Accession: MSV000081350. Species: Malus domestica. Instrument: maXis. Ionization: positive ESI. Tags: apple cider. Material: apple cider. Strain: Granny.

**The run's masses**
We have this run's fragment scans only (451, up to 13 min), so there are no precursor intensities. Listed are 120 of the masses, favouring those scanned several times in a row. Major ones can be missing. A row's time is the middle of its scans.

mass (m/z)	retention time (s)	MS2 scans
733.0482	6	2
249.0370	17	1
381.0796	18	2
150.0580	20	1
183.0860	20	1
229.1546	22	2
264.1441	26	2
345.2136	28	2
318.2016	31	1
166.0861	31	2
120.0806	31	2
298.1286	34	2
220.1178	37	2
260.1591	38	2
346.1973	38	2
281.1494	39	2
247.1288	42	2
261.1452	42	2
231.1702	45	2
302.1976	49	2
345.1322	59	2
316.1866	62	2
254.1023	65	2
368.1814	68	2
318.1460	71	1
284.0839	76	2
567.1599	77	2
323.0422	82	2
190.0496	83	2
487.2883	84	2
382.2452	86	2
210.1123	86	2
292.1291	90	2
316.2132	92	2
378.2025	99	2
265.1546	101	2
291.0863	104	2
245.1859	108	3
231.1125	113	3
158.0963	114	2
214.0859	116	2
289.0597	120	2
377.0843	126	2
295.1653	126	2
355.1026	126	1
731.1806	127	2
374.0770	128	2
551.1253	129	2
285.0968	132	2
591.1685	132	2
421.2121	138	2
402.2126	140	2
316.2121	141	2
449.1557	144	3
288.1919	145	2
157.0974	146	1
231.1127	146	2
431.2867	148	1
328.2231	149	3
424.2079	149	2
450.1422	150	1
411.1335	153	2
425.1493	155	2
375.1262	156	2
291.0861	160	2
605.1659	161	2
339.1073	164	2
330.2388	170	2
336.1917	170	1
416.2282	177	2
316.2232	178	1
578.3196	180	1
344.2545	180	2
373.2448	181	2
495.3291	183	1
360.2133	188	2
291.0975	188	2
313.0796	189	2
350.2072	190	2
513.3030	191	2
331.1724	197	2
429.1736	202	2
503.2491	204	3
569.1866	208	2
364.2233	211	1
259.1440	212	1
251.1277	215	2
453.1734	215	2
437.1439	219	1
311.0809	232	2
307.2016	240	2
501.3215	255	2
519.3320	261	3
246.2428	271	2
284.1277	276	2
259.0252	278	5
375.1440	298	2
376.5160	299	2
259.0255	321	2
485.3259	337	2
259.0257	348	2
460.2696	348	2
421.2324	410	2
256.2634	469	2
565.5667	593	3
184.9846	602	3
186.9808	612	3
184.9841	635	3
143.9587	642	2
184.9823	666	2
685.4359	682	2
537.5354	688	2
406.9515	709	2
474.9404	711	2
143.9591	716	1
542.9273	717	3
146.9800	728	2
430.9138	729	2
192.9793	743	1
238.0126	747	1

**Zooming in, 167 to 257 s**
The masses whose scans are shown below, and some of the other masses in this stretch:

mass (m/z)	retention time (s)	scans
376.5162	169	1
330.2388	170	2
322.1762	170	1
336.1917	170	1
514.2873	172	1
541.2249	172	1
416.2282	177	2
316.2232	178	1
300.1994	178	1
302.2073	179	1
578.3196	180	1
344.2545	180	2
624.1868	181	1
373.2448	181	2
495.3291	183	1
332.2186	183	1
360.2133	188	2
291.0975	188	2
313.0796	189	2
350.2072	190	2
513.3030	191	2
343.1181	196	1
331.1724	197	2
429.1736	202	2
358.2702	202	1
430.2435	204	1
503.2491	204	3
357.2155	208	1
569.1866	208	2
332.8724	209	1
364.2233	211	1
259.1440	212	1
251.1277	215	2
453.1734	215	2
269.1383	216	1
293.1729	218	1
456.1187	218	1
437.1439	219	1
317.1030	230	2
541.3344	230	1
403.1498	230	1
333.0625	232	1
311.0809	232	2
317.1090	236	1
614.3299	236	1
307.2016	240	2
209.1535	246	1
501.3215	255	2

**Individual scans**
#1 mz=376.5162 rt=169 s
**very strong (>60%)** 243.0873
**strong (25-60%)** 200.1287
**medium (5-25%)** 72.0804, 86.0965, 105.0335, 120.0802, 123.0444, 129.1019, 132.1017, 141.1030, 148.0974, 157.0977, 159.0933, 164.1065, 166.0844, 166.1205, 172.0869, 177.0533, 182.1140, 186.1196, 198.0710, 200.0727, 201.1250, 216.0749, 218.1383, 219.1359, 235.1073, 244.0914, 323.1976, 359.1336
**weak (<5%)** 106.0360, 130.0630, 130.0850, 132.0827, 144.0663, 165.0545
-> Small ions: 172.0869 C10H10N3+, 164.1065 C10H14NO+, 132.1017 C6H14NO2+, 129.1019 C6H13N2O+, 123.0444 C7H7O2+, 120.0802 C8H10N+, 86.0965 C5H12N+, 72.0804 C4H10N+. Possible markers: 120.0802 (phenylalanine immonium). Formula: undetermined. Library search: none.

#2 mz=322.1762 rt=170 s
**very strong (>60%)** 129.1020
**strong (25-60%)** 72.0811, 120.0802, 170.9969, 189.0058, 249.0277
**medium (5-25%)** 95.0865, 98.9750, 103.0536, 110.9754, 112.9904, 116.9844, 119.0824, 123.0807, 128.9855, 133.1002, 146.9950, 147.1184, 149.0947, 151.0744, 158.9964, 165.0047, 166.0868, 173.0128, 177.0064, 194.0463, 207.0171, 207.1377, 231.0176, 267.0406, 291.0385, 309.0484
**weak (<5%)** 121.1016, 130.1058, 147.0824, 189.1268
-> Ion C16H24N3O4+, likely [M+H]+ of C16H23N3O4; structure open. Much of the strong signal is not assigned to this ion.

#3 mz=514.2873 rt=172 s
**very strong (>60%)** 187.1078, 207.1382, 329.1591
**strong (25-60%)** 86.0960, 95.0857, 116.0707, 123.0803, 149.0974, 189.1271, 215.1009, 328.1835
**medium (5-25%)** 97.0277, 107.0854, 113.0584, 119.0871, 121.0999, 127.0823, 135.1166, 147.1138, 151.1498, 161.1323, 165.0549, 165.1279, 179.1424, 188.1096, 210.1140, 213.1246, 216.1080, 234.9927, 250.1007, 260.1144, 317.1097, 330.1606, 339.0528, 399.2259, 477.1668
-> Best ion formula, uncertain: C23H40N5O8+. Confidence 0.57.
Annotated peaks: 329.1591: C16H25O7+ | 317.1097: C11H17N4O7+ | 260.1144: C12H14N5O2+ | 216.1080: C7H14N5O3+ | 215.1009: C7H13N5O3+• | 207.1382: C13H19O2+ | 189.1271: C13H17O+ | 187.1078: C8H15N2O3+ | 179.1424: C12H19O+ | 165.1279: C11H17O+ | 165.0549: C9H9O3+ | 161.1323: C12H17+ | 135.1166: C10H15+ | 123.0803: C8H11O+ | 116.0707: C5H10NO2+ | 107.0854: C8H11+ | 97.0277: C5H5O2+ | 95.0857: C7H11+ | 86.0960: C5H12N+

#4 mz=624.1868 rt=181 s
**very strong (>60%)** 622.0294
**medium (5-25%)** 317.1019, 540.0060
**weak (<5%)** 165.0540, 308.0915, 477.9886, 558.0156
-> Best ion formula, uncertain: C27H34N3O12S+. Much of the strong signal is not assigned to this ion.

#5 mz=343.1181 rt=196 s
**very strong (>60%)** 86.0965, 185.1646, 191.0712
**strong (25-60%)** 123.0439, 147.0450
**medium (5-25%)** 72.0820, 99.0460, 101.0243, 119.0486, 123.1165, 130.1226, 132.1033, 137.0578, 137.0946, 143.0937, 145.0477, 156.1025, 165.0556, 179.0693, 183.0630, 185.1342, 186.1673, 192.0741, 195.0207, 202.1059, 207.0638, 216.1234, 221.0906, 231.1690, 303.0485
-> Small ions: 130.1226 C7H16NO+, 123.1165 C9H15+, 123.0439 C7H7O2+, 119.0486 C8H7O+, 86.0965 C5H12N+. Possible markers: 86.0965 (leucine or isoleucine immonium). Formula: undetermined. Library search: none.

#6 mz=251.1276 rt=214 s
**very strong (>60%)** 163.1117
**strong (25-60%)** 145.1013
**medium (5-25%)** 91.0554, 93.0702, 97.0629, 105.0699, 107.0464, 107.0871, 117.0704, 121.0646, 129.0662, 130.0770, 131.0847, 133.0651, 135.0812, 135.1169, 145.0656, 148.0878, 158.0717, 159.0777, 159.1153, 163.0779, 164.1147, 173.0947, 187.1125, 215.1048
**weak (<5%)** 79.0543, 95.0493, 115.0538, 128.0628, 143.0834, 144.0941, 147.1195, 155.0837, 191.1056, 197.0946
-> Ion C14H19O4+, likely [M+H]+ of C14H18O4; structure open. Confidence 0.74.
Annotated peaks: 191.1056: C12H15O2+ (C2H4O2 lost) | 187.1125: C13H15O+ (CH2O2 + H2O lost) | 163.1117: C11H15O+ (C3H4O3 lost) | 148.0878: C10H12O+• | 145.1013: C11H13+ | 145.0656: C10H9O+ | 135.1169: C10H15+ | 135.0812: C9H11O+ | 133.0651: C9H9O+ | 131.0847: C10H11+ | 121.0646: C8H9O+ | 117.0704: C9H9+ | 105.0699: C8H9+ | 95.0493: C6H7O+ | 93.0702: C7H9+ | 79.0543: C6H7+

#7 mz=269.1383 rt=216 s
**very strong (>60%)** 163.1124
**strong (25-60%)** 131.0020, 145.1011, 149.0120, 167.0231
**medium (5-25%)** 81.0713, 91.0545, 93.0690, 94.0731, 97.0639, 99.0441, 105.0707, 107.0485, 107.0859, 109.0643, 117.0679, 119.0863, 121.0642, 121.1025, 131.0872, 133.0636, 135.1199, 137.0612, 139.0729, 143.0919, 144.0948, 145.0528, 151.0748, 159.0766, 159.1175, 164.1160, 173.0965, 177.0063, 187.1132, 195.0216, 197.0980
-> Ion C14H21O5+, likely [M+H]+ of C14H20O5; structure open. This scan alone may not settle the call. Confidence 0.88.
Annotated peaks: 173.0965: C12H13O+ | 163.1124: C11H15O+ | 159.1175: C12H15+ | 151.0748: C9H11O2+ | 145.1011: C11H13+ | 121.0642: C8H9O+ | 119.0863: C9H11+ | 109.0643: C7H9O+ | 107.0859: C8H11+ | 107.0485: C7H7O+ | 105.0707: C8H9+ | 99.0441: C5H7O2+ | 97.0639: C6H9O+ | 93.0690: C7H9+ | 91.0545: C7H7+

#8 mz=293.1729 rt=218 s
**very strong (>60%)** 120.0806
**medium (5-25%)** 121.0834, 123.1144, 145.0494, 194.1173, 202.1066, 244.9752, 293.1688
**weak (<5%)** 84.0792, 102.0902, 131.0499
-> Small ions: 145.0494 C6H9O4+, 120.0806 C8H10N+. Possible markers: 120.0806 (phenylalanine immonium). Formula: undetermined. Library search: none.

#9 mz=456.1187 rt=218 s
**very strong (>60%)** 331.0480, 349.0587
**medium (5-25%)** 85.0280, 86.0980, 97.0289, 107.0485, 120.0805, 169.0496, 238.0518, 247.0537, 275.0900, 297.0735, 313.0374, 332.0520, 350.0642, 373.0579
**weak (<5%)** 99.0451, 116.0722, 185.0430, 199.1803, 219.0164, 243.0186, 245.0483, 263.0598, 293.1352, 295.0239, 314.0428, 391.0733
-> Small ions: 169.0496 C8H9O4+, 120.0805 C8H10N+, 97.0289 C5H5O2+, 85.0280 C4H5O2+. Formula: undetermined. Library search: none.

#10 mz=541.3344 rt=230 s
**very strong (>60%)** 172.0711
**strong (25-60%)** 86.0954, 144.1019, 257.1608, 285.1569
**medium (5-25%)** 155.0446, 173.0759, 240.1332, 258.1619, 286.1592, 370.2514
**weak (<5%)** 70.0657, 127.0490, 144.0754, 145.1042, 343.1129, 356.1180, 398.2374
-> Best ion formula, uncertain: C25H45N6O7+. Confidence 0.78.
Annotated peaks: 285.1569: C14H23NO5+• | 257.1608: C11H21N4O3+ | 172.0711: C6H10N3O3+ | 155.0446: C6H7N2O3+ | 144.1019: C7H14NO2+ | 86.0954: C5H12N+

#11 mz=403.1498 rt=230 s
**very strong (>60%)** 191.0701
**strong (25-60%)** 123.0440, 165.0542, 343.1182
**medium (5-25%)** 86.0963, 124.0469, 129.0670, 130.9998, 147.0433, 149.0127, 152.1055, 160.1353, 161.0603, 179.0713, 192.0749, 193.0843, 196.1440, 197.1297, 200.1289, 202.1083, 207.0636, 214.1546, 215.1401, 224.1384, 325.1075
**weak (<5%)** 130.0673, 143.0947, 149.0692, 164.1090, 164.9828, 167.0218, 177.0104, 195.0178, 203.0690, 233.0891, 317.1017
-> Small ions: 123.0440 C7H7O2+, 86.0963 C5H12N+. Formula: undetermined. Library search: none.

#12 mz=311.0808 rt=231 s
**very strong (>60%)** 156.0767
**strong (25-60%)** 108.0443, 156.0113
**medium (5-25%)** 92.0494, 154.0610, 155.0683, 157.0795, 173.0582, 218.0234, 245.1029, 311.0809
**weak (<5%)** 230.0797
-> Likely Sulfadimethoxine, COc1cc(NS(=O)(=O)c2ccc(N)cc2)nc(OC)n1 (C12H14N4O4S, [M+H]+). Confidence 0.79. Likely class: Benzene and substituted derivatives.
Annotated peaks: 311.0809: C12H15N4O4S+ precursor | 245.1029: C12H13N4O2+ (H2O2S lost) | 218.0234: C6H8N3O4S+ (piece *S(=O)(=O)Nc1cc(OC)nc(OC)n1) | 156.0767: C6H10N3O2+ (piece *Nc1cc(OC)nc(OC)n1) | 156.0113: C6H6NO2S+ (piece *S(=O)(=O)c1ccc(N)cc1) | 154.0610: C6H8N3O2+ (piece *Nc1cc(OC)nc(OC)n1) | 108.0443: C6H6NO+ | 92.0494: C6H6N+ (piece *c1ccc(N)cc1)
Possible structures for C12H14N4O4S [M+H]+ (probability): Sulfadimethoxine, COc1cc(NS(=O)(=O)c2ccc(N)cc2)nc(OC)n1 0.79 | sulphamoprine, COc1cc(OC)nc(NS(=O)(=O)c2ccc(N)cc2)n1 0.09 | Sulfadoxine, COc1ncnc(NS(=O)(=O)c2ccc(N)cc2)c1OC 0.05 | other 0.07

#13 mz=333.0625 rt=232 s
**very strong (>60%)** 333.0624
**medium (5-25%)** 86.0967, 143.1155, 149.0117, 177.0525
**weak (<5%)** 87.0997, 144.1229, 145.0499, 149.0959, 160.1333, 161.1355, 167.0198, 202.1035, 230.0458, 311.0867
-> Appears at about the same time as scan 12, and together they fit one molecule, C12H14N4O4S, as [M+H]+ there and [M+Na]+ here. That would make the ion C12H14N4NaO4S+.

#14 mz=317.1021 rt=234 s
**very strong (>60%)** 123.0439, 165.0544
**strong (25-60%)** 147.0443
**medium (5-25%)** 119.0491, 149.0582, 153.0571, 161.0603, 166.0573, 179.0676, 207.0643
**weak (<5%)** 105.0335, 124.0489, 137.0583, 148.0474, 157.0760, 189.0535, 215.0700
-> Ion C17H17O6+, likely [M+H]+ of C17H16O6; structure open. Confidence 0.86.
Annotated peaks: 207.0643: C11H11O4+ | 165.0544: C9H9O3+ | 161.0603: C10H9O2+ | 147.0443: C9H7O2+ | 123.0439: C7H7O2+ | 119.0491: C8H7O+

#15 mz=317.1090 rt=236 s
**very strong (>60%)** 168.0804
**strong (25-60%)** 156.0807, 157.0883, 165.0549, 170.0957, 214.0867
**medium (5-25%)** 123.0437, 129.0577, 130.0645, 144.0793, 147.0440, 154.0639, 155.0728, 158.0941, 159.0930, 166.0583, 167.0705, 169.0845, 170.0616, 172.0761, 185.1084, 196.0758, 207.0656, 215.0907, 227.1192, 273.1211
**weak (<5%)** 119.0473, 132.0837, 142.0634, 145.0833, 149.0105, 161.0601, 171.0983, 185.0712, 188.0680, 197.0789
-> Reads as calcium adduct ion (CaC7H23N3O8+). Confidence 0.54.

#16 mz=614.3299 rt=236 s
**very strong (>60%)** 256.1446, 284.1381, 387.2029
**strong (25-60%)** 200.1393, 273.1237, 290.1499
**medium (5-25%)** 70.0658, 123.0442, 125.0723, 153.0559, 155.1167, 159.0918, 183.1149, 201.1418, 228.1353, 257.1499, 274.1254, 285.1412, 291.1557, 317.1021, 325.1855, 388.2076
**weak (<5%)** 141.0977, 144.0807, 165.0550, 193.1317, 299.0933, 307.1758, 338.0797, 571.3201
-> Small ions: 159.0918 C10H11N2+, 123.0442 C7H7O2+. Possible markers: 159.0918 (tryptophan immonium). Formula: undetermined. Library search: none.

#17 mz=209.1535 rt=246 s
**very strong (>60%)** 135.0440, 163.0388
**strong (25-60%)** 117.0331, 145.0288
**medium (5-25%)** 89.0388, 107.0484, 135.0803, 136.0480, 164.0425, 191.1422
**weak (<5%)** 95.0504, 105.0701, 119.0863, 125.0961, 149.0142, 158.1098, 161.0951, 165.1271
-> Ion formula C13H21O2+; adduct and structure open. This scan alone may not settle the call. Much of the strong signal is not assigned to this ion.

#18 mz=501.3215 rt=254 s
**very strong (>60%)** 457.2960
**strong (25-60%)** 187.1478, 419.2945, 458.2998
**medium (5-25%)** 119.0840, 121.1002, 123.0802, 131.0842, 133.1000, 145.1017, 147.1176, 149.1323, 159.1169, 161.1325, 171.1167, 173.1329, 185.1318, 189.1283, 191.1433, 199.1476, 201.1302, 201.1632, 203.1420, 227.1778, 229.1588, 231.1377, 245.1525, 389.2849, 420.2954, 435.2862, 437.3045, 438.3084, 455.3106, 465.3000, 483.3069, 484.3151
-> Ion C30H45O6+, likely [M+H]+ of C30H44O6; structure open. Confidence 0.77.
Annotated peaks: 465.3000: C30H41O4+ (2 H2O lost) | 457.2960: C28H41O5+ (C2H4O lost) | 437.3045: C29H41O3+ (CH2O2 + H2O lost) | 419.2945: C29H39O2+ | 389.2849: C28H37O+ | 245.1525: C16H21O2+ | 231.1377: C15H19O2+ | 229.1588: C16H21O+ | 203.1420: C14H19O+ | 201.1632: C15H21+ | 199.1476: C15H19+ | 191.1433: C13H19O+ | 187.1478: C14H19+ | 185.1318: C14H17+ | 173.1329: C13H17+ | 171.1167: C13H15+ | 161.1325: C12H17+ | 159.1169: C12H15+ | 149.1323: C11H17+ | 147.1176: C11H15+ | 145.1017: C11H13+ | 123.0802: C8H11O+ | 121.1002: C9H13+

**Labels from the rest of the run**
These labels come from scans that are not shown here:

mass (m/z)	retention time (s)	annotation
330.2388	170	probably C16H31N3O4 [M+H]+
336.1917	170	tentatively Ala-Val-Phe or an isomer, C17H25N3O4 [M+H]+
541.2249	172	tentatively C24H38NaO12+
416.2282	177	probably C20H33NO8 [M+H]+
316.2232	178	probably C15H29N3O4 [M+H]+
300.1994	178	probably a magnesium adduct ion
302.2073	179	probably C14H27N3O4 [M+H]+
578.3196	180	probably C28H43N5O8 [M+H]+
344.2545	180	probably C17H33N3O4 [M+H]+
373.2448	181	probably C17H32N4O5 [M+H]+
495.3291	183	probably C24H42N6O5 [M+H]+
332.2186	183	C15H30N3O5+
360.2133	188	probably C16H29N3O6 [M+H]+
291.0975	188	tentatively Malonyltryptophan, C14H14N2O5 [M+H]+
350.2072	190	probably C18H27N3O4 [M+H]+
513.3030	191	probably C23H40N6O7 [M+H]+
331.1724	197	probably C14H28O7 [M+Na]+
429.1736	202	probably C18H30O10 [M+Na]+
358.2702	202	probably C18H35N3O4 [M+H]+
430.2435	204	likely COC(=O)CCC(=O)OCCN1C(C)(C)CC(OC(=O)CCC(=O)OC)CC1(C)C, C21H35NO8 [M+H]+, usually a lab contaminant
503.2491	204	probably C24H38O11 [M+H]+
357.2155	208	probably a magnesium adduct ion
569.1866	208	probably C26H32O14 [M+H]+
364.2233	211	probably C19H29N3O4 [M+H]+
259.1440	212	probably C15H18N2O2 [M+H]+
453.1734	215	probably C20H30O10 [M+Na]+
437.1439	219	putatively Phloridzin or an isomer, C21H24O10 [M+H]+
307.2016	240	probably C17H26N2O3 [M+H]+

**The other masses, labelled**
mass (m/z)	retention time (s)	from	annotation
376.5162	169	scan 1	unknown
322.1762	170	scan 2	probably C16H23N3O4 [M+H]+ (the spectrum may be mixed)
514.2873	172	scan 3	tentatively C23H40N5O8+
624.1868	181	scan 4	tentatively C27H34N3O12S+ (the spectrum may be mixed)
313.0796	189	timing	probably [M+Na]+ of the molecule that gives 291.0975 (tentatively Malonyltryptophan)
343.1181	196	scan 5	unknown
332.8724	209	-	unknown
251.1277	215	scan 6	probably C14H18O4 [M+H]+
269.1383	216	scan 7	probably C14H20O5 [M+H]+
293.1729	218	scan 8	unknown
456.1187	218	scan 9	unknown
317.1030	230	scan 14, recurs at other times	probably C17H16O6 [M+H]+ (perhaps background, or a peak's tail)
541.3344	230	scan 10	tentatively C25H45N6O7+
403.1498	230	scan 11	unknown
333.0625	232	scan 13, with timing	probably [M+Na]+ of the molecule that gives 311.0809 (likely Sulfadimethoxine), often an added standard
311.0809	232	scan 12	likely Sulfadimethoxine, C12H14N4O4S [M+H]+, often an added standard
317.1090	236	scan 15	probably a calcium adduct ion
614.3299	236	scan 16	unknown
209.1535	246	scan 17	probably C13H21O2+ (the spectrum may be mixed)
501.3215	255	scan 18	probably C30H44O6 [M+H]+

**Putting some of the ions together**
- At 188 s, 2 masses probably come from one molecule, tentatively Malonyltryptophan (C14H14N2O5): 291.0975 [M+H]+ and 313.0796 [M+Na]+.
- At 232 s, 2 masses probably come from one molecule, likely Sulfadimethoxine (C12H14N4O4S), often an added standard: 311.0809 [M+H]+ and 333.0625 [M+Na]+.